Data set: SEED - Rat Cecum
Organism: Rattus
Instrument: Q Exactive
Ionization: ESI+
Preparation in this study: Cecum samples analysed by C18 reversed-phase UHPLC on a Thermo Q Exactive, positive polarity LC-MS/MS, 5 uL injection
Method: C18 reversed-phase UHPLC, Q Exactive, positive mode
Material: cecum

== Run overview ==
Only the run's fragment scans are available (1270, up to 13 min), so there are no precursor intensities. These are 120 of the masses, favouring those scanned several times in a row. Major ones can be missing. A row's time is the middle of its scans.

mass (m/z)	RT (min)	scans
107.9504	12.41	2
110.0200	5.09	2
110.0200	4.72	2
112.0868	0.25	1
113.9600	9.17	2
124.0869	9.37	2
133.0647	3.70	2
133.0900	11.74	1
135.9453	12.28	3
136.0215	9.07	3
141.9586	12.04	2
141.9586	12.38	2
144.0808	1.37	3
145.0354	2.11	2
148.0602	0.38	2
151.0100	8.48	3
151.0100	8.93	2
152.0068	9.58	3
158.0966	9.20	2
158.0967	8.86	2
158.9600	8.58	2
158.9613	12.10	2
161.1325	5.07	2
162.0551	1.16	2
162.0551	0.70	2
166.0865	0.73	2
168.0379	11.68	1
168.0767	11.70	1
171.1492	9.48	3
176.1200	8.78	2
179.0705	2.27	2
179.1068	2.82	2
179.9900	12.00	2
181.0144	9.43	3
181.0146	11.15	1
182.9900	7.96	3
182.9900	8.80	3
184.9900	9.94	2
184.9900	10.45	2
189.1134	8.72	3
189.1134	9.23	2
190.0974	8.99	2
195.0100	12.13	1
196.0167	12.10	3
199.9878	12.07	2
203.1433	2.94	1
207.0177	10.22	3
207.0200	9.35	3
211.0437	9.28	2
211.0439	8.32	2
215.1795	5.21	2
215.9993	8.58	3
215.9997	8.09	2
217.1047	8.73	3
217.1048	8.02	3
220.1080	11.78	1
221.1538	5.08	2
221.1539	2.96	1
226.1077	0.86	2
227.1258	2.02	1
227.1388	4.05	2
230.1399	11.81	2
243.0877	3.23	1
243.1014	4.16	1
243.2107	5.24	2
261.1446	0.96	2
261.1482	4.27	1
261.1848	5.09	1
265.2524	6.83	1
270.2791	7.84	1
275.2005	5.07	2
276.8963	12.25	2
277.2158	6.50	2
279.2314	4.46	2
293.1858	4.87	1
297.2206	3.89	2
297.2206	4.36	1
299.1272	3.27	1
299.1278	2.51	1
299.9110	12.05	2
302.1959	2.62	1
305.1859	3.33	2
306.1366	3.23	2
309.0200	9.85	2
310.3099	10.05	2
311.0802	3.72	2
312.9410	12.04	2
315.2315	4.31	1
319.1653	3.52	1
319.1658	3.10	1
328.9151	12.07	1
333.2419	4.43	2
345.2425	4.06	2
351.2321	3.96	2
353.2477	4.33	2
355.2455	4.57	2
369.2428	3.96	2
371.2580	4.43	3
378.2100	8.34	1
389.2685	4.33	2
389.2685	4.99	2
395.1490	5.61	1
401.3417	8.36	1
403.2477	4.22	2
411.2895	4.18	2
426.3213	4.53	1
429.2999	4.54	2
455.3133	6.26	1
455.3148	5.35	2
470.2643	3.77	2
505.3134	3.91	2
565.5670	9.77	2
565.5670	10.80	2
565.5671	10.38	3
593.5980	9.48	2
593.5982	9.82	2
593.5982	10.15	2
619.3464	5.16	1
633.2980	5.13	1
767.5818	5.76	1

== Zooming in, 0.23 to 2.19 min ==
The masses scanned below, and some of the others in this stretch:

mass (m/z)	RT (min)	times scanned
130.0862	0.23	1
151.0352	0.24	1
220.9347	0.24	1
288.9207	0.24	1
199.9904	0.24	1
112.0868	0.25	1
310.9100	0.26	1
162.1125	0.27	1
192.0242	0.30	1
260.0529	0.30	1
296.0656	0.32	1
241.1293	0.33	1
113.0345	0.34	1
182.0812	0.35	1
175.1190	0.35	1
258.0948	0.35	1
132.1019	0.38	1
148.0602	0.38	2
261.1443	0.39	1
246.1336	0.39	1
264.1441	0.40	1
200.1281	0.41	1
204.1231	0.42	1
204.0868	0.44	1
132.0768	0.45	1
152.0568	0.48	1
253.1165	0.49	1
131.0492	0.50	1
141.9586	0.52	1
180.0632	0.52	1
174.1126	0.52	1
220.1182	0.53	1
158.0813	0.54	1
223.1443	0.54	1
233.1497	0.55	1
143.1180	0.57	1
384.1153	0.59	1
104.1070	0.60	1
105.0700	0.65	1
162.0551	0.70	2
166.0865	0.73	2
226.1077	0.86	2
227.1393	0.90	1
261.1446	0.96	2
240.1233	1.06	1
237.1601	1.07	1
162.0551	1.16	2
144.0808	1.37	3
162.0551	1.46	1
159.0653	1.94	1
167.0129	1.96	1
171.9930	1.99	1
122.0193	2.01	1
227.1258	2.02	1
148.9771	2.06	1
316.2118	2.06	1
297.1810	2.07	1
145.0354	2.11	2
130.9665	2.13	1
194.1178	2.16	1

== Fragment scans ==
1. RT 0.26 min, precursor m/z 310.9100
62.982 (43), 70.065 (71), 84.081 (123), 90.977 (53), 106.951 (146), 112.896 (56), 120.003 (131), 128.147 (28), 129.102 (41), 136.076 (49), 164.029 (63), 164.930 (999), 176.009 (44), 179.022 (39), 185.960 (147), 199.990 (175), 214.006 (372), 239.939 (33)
By mass alone: 84.081 C5H10N+, 70.065 C4H8N+.

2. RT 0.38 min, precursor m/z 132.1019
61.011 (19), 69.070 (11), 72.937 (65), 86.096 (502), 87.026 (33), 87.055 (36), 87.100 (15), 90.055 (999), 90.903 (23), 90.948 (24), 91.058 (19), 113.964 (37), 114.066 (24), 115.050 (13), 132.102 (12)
Ion C6H14NO2+, likely [M+H]+ of C6H13NO2; structure open. (p = 0.97).
Assigned peaks:
132.102: C6H14NO2+ (precursor)
90.055: C3H8NO2+ (C3H6 lost)
86.096: C5H12N+ (CH2O2 lost)
Candidates for C6H13NO2 [M+H]+, with the chance of each:
2-(propan-2-ylamino)propanoic acid, CC(C)NC(C)C(=O)O: 5%
Leucine, CC(C)CC(N)C(=O)O: 5%
other: 90%

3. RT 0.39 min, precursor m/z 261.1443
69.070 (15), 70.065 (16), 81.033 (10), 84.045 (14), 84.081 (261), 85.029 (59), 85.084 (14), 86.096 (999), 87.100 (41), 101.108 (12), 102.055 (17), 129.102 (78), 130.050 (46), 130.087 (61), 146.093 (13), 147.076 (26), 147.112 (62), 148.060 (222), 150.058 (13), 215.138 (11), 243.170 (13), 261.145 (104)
Leu-Glu, C11H20N2O5, [M+H]+, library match (level 2). SMILES C(N)(CC(C)C)C(=O)NC(CCC(=O)O)C(=O)O Isomers are not excluded.
Assigned peaks:
261.145: C11H21N2O5+ (precursor)
215.138: C10H19N2O3+ (CH2O2 lost)
148.060: C5H10NO4+
147.112: C6H15N2O2+
147.076: C5H11N2O3+
130.087: C6H12NO2+
130.050: C5H8NO3+
129.102: C6H13N2O+
102.055: C4H8NO2+
86.096: C5H12N+
85.029: C4H5O2+
84.081: C5H10N+
84.045: C4H6NO+
70.065: C4H8N+
69.070: C5H9+

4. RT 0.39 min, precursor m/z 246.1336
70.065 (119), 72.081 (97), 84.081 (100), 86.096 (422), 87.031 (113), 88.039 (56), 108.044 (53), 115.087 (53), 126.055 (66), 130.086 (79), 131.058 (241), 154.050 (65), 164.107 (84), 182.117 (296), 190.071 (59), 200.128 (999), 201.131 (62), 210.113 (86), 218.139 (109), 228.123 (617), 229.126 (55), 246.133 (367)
The ion is C11H20NO5+. (p = 1.00). Likely class: Carboxylic acids and derivatives.
Assigned peaks:
246.133: C11H20NO5+ (precursor)
228.123: C11H18NO4+ (H2O lost)
218.139: C10H20NO4+ (CO lost)
210.113: C11H16NO3+ (2 H2O lost)
200.128: C10H18NO3+ (CH2O2 lost)
190.071: C7H12NO5+ (C4H8 lost)
182.117: C10H16NO2+ (CH2O2 + H2O lost)
164.107: C10H14NO+
130.086: C6H12NO2+
126.055: C6H8NO2+
108.044: C6H6NO+
88.039: C3H6NO2+
86.096: C5H12N+
84.081: C5H10N+
72.081: C4H10N+
70.065: C4H8N+

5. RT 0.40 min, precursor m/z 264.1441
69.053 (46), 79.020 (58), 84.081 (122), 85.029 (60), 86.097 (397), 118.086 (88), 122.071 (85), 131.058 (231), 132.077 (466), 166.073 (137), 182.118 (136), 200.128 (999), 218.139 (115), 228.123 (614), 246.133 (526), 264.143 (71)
Ion C11H22NO6+, likely [M+H]+ of C11H21NO6; structure open. (p = 0.98).
Assigned peaks:
264.143: C11H22NO6+ (precursor)
246.133: C11H20NO5+ (H2O lost)
228.123: C11H18NO4+ (2 H2O lost)
218.139: C10H20NO4+ (CH2O2 lost)
200.128: C10H18NO3+ (CH2O2 + H2O lost)
182.118: C10H16NO2+
118.086: C5H12NO2+
86.097: C5H12N+
85.029: C4H5O2+
84.081: C5H10N+

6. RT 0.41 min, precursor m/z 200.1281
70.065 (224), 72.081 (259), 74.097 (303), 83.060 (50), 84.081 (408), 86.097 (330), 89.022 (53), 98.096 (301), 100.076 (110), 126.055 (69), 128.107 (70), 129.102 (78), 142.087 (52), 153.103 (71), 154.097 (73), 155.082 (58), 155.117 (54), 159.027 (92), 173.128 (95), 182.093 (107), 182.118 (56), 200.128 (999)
The ion is C10H18NO3+. (p = 0.99).
Assigned peaks:
200.128: C10H18NO3+ (precursor)
182.118: C10H16NO2+ (H2O lost)
142.087: C7H12NO2+ (C3H6O lost)
128.107: C7H14NO+ (C3H4O2 lost)
126.055: C6H8NO2+ (C4H10O lost)
100.076: C5H10NO+
98.096: C6H12N+
86.097: C5H12N+
84.081: C5H10N+
74.097: C4H12N+
72.081: C4H10N+
70.065: C4H8N+

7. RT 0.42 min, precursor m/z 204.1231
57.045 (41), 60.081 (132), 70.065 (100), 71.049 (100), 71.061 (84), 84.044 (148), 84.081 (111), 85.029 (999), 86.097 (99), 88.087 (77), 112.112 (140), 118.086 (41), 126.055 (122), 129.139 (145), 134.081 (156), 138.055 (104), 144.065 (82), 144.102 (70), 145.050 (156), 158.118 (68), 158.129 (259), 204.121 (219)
The ion is C9H18NO4+. (p = 1.00).
Assigned peaks:
204.121: C9H18NO4+ (precursor)
158.118: C8H16NO2+ (CH2O2 lost)
145.050: C6H9O4+ (C3H9N lost)
144.102: C7H14NO2+ (C2H4O2 lost)
144.065: C6H10NO3+ (C3H8O lost)
138.055: C7H8NO2+
134.081: C5H12NO3+ (C4H6O lost)
126.055: C6H8NO2+
118.086: C5H12NO2+ (C4H6O2 lost)
112.112: C7H14N+ (C2H4O4 lost)
86.097: C5H12N+
85.029: C4H5O2+
84.081: C5H10N+
84.044: C4H6NO+
71.049: C4H7O+
70.065: C4H8N+
60.081: C3H10N+

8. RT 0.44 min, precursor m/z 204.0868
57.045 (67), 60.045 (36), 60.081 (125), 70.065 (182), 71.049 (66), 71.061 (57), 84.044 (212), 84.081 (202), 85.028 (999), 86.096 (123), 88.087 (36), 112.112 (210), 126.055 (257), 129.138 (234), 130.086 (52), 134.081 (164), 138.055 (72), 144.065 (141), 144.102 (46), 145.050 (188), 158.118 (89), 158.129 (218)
The ion is C8H14NO5+. (p = 0.99).
Assigned peaks:
145.050: C6H9O4+ (C2H5NO lost)
144.065: C6H10NO3+ (C2H4O2 lost)
138.055: C7H8NO2+
134.081: C5H12NO3+ (C3H2O2 lost)
130.086: C6H12NO2+ (C2H2O3 lost)
126.055: C6H8NO2+ (C2H6O3 lost)
86.096: C5H12N+
85.028: C4H5O2+
84.081: C5H10N+
84.044: C4H6NO+
71.049: C4H7O+
70.065: C4H8N+
60.081: C3H10N+
Candidates for C8H13NO5 [M+H]+, with the chance of each:
CC1=NC2C(O1)OC(CO)C(O)C2O: 5%
N2-Acetyl-aminoadipate, CC(=O)NC(CCCC(=O)O)C(=O)O: 4%
CC(=O)NC1C2OCC(O2)C(O)C1O: 4%
other: 87%

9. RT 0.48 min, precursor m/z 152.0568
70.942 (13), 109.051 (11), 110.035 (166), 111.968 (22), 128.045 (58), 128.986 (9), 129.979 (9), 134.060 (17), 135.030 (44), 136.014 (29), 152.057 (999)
The ion is C5H6N5O+. (p = 1.00). Likely class: Imidazopyrimidines.
Assigned peaks:
152.057: C5H6N5O+ (precursor)
135.030: C5H3N4O+ (NH3 lost)
110.035: C4H4N3O+ (CH2N2 lost)
109.051: C4H5N4+ (HNCO lost)

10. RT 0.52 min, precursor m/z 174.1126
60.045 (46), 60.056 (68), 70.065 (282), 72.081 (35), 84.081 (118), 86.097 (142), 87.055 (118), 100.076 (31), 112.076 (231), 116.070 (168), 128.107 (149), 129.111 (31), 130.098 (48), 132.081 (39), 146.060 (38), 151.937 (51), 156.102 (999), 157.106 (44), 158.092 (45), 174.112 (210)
Ion C8H16NO3+, likely [M+H]+ of C8H15NO3; structure open. (p = 0.96).
Assigned peaks:
174.112: C8H16NO3+ (precursor)
156.102: C8H14NO2+ (H2O lost)
128.107: C7H14NO+ (CH2O2 lost)
116.070: C5H10NO2+ (C3H6O lost)
112.076: C6H10NO+ (C2H6O2 lost)
86.097: C5H12N+ (C3H4O3 lost)
84.081: C5H10N+ (C3H6O3 lost)
70.065: C4H8N+
60.045: C2H6NO+

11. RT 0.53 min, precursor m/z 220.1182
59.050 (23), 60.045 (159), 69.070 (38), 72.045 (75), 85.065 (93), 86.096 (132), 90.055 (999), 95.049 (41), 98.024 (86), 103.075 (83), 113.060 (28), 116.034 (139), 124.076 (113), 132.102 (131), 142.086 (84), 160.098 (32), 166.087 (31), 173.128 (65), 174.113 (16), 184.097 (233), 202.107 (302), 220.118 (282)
[M+H]+, C9H17NO5, CC(C)(CO)C(O)C(=O)NCCC(=O)O, pantothenic acid [level 2].
Assigned peaks:
220.118: C9H18NO5+ (precursor)
202.107: C9H16NO4+ (H2O lost)
184.097: C9H14NO3+ (2 H2O lost)
174.113: C8H16NO3+ (CH2O2 lost)
166.087: C9H12NO2+ (3 H2O lost)
160.098: C7H14NO3+ from *CNC(=O)C(O)C(C)(C)CO
142.086: C7H12NO2+ (C2H6O3 lost)
124.076: C7H10NO+
116.034: C4H6NO3+ from *C(=O)NCCC(=O)O
113.060: C6H9O2+
103.075: C5H11O2+ from *C(O)C(C)(C)CO
98.024: C4H4NO2+
95.049: C6H7O+
90.055: C3H8NO2+
86.096: C5H12N+
85.065: C5H9O+
72.045: C3H6NO+
69.070: C5H9+
59.050: C3H7O+

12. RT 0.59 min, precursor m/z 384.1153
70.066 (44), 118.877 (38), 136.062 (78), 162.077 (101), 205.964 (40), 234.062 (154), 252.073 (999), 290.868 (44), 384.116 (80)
S-N6-succinyladenosine, O=C(O)CC(Nc1ncnc2c1ncn2C1OC(CO)C(O)C1O)C(=O)O; C14H17N5O8, [M+H]+. No standard was run. (p = 0.93). Likely class: Purine nucleosides.
Assigned peaks:
384.116: C14H18N5O8+ (precursor)
252.073: C9H10N5O4+ from *n1cnc2c(NC(CC(=O)O)C(=O)O)ncnc21
234.062: C9H8N5O3+
162.077: C7H8N5+
136.062: C5H6N5+ protonated adenine
70.066: C4H8N+
Candidates for C14H17N5O8 [M+H]+, with the chance of each:
S-N6-succinyladenosine, O=C(O)CC(Nc1ncnc2c1ncn2C1OC(CO)C(O)C1O)C(=O)O: 93%
other: 7%

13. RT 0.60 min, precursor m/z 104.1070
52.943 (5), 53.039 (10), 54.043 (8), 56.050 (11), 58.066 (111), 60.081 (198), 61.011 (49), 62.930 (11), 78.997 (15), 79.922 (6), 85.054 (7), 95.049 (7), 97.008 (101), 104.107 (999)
Choline, C[N+](C)(C)CCO; C5H14NO, [M]+. No standard was run. (p = 0.93). Likely class: Organonitrogen compounds.
Assigned peaks:
104.107: C5H14NO+ (precursor)
60.081: C3H10N+ protonated trimethylamine
58.066: C3H8N+ dimethyliminium
56.050: C3H6N+
53.039: C4H5+
Candidates for C5H14NO [M]+, with the chance of each:
Choline, C[N+](C)(C)CCO: 93%
other: 7%

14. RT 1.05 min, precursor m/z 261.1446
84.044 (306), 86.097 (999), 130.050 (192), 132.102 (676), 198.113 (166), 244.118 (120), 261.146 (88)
gamma-Glutamylleucine, C11H20N2O5, [M+H]+, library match (level 2). SMILES CC(C)CC(N=C(O)CCC(N)C(=O)O)C(=O)O Isomers are not excluded. Belongs to Organic acids and derivatives / Carboxylic acids and derivatives.
Assigned peaks:
261.146: C11H21N2O5+ (precursor)
244.118: C11H18NO5+ (NH3 lost)
198.113: C10H16NO3+ (CH5NO2 lost)
132.102: C6H14NO2+
130.050: C5H8NO3+
86.097: C5H12N+
84.044: C4H6NO+

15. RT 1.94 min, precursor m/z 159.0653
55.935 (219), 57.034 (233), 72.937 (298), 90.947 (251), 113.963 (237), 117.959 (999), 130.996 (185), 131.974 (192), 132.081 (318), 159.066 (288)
Best ion formula, uncertain: C7H11O4+. This scan alone may not settle the call.

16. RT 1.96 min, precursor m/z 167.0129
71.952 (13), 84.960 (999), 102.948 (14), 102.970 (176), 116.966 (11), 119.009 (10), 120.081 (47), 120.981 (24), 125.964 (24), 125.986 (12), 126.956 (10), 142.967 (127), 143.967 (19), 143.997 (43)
Reads as inorganic or metal-containing ion. (p = 0.80)

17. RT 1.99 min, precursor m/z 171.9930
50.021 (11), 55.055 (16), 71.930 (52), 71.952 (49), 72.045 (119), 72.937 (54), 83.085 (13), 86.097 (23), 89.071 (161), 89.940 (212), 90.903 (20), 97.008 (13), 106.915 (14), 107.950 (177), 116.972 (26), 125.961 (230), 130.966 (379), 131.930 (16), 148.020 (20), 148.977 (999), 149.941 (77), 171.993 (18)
Reads as inorganic or metal-containing ion. (p = 0.80)

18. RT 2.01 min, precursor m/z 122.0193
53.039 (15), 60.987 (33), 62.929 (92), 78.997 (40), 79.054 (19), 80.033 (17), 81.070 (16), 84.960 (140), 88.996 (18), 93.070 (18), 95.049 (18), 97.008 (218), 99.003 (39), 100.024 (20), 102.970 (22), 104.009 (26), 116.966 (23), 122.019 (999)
Mass differences fit H2O to 104.009.

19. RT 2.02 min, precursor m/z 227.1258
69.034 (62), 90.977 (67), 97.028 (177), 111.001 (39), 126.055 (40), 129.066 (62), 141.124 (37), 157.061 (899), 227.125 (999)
By mass alone: 157.061 C6H9N2O3+, 97.028 C5H5O2+.

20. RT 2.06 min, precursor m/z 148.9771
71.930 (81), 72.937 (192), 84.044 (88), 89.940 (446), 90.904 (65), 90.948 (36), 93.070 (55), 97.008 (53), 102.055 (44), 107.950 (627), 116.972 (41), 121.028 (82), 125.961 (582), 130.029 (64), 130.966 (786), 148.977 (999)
Reads as inorganic or metal-containing ion. (p = 0.80)

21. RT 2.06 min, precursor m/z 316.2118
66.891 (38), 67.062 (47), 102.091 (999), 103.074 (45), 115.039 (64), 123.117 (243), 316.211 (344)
Ion C16H30NO5+, likely [M+H]+ of C16H29NO5; structure open. (p = 0.89). Likely class: Fatty Acyls.
Assigned peaks:
316.211: C16H30NO5+ (precursor)
123.117: C9H15+
115.039: C5H7O3+
102.091: C5H12NO+
Candidates for C16H29NO5 [M+H]+, with the chance of each:
COC(=O)CCC(=O)OCCN1C(C)(C)CC(O)CC1(C)C: 11%
CC1(C)CC(OC(=O)CCCC(=O)O)CC(C)(C)N1CCO (in silico): 3%
COC(=O)CCC(=O)OC1CC(C)(C)N(CCO)C(C)(C)C1 (in silico): 3%
other: 83%

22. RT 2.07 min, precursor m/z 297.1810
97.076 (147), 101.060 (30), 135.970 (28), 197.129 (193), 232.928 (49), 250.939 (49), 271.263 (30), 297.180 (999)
Best ion formula, uncertain: C15H25N2O4+. (p = 0.63).
Assigned peaks:
297.180: C15H25N2O4+ (precursor)
197.129: C10H17N2O2+
101.060: C5H9O2+
97.076: C5H9N2+

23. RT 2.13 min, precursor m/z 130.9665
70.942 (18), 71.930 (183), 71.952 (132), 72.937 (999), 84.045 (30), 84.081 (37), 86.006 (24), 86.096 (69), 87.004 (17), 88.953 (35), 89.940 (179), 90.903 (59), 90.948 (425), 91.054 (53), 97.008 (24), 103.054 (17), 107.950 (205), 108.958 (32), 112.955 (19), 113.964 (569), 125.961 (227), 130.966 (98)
Reads as inorganic or metal-containing ion. (p = 0.80)

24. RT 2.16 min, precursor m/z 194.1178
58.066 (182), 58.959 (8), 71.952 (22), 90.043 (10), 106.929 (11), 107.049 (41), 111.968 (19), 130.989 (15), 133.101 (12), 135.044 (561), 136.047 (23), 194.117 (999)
Tentatively (4-carboxyphenyl)methyl-trimethylazanium, C[N+](C)(C)Cc1ccc(C(=O)O)cc1 (C11H16NO2, [M]+). (p = 0.58).
Assigned peaks:
194.117: C11H16NO2+ (precursor)
135.044: C8H7O2+ (C3H9N lost)
107.049: C7H7O+ (C4H9NO lost)
58.066: C3H8N+
Candidates for C11H16NO2 [M]+, with the chance of each:
(4-carboxyphenyl)methyl-trimethylazanium, C[N+](C)(C)Cc1ccc(C(=O)O)cc1: 58%
(3-carboxyphenyl)methyl-trimethylazanium, C[N+](C)(C)Cc1cccc(C(=O)O)c1: 6%
other: 36%

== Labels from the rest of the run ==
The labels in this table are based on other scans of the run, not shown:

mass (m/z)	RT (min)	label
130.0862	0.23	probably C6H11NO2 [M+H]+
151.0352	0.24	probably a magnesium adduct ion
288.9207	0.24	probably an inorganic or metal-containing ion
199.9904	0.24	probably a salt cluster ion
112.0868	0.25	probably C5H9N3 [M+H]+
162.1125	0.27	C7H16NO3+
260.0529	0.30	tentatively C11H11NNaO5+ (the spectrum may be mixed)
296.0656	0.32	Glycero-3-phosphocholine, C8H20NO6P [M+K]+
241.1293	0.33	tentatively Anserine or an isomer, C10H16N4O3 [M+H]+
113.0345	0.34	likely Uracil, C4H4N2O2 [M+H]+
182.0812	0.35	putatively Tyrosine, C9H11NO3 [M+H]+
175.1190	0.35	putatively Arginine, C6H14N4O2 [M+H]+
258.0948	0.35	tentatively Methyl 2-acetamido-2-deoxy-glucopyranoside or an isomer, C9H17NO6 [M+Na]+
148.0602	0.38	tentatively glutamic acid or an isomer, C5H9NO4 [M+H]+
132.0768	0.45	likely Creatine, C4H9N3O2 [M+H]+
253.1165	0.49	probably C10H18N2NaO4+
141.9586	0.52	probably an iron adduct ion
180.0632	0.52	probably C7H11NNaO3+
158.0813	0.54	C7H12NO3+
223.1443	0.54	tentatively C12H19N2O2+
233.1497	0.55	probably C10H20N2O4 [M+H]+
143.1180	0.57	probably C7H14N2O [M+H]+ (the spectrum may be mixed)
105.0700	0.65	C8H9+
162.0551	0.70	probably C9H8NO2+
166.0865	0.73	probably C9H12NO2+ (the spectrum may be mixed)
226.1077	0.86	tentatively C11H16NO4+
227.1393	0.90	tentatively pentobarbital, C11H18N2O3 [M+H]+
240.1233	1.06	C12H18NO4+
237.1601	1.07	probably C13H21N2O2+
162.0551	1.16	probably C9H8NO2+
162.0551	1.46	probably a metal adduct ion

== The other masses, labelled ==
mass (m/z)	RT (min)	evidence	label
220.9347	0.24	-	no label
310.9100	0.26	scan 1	no label
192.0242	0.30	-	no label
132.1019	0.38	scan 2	probably C6H13NO2 [M+H]+
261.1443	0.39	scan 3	putatively Leu-Glu or an isomer, C11H20N2O5 [M+H]+
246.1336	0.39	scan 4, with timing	probably [M+H-H2O]+ of the molecule that gives 264.1441 (C11H21NO6)
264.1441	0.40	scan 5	probably C11H21NO6 [M+H]+
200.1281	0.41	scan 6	C10H18NO3+
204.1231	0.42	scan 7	C9H18NO4+
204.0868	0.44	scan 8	C8H14NO5+
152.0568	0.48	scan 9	C5H6N5O+
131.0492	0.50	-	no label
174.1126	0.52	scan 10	probably C8H15NO3 [M+H]+
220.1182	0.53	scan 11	putatively pantothenic acid, C9H17NO5 [M+H]+
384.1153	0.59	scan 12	S-N6-succinyladenosine, C14H17N5O8 [M+H]+
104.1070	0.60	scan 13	Choline, C5H14NO [M]+
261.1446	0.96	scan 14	putatively gamma-Glutamylleucine or an isomer, C11H20N2O5 [M+H]+
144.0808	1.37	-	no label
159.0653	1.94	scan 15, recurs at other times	tentatively C7H11O4+ (perhaps background, or a peak's tail)
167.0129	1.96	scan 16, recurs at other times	probably an inorganic or metal-containing ion (perhaps background, or a peak's tail)
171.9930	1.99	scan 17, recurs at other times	probably an inorganic or metal-containing ion (perhaps background, or a peak's tail)
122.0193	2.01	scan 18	no label
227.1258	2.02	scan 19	no label
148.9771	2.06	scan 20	probably an inorganic or metal-containing ion
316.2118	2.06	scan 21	probably C16H29NO5 [M+H]+
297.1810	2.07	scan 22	tentatively C15H25N2O4+
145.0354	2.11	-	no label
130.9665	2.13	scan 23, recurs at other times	probably an inorganic or metal-containing ion (perhaps background, or a peak's tail)
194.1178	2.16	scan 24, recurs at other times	tentatively (4-carboxyphenyl)methyl-trimethylazanium, C11H16NO2 [M]+, usually a lab contaminant (perhaps background, or a peak's tail)

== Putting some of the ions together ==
- At 0.40 min, 2 masses probably come from one molecule, C11H21NO6: 264.1441 [M+H]+ and 246.1336 [M+H-H2O]+.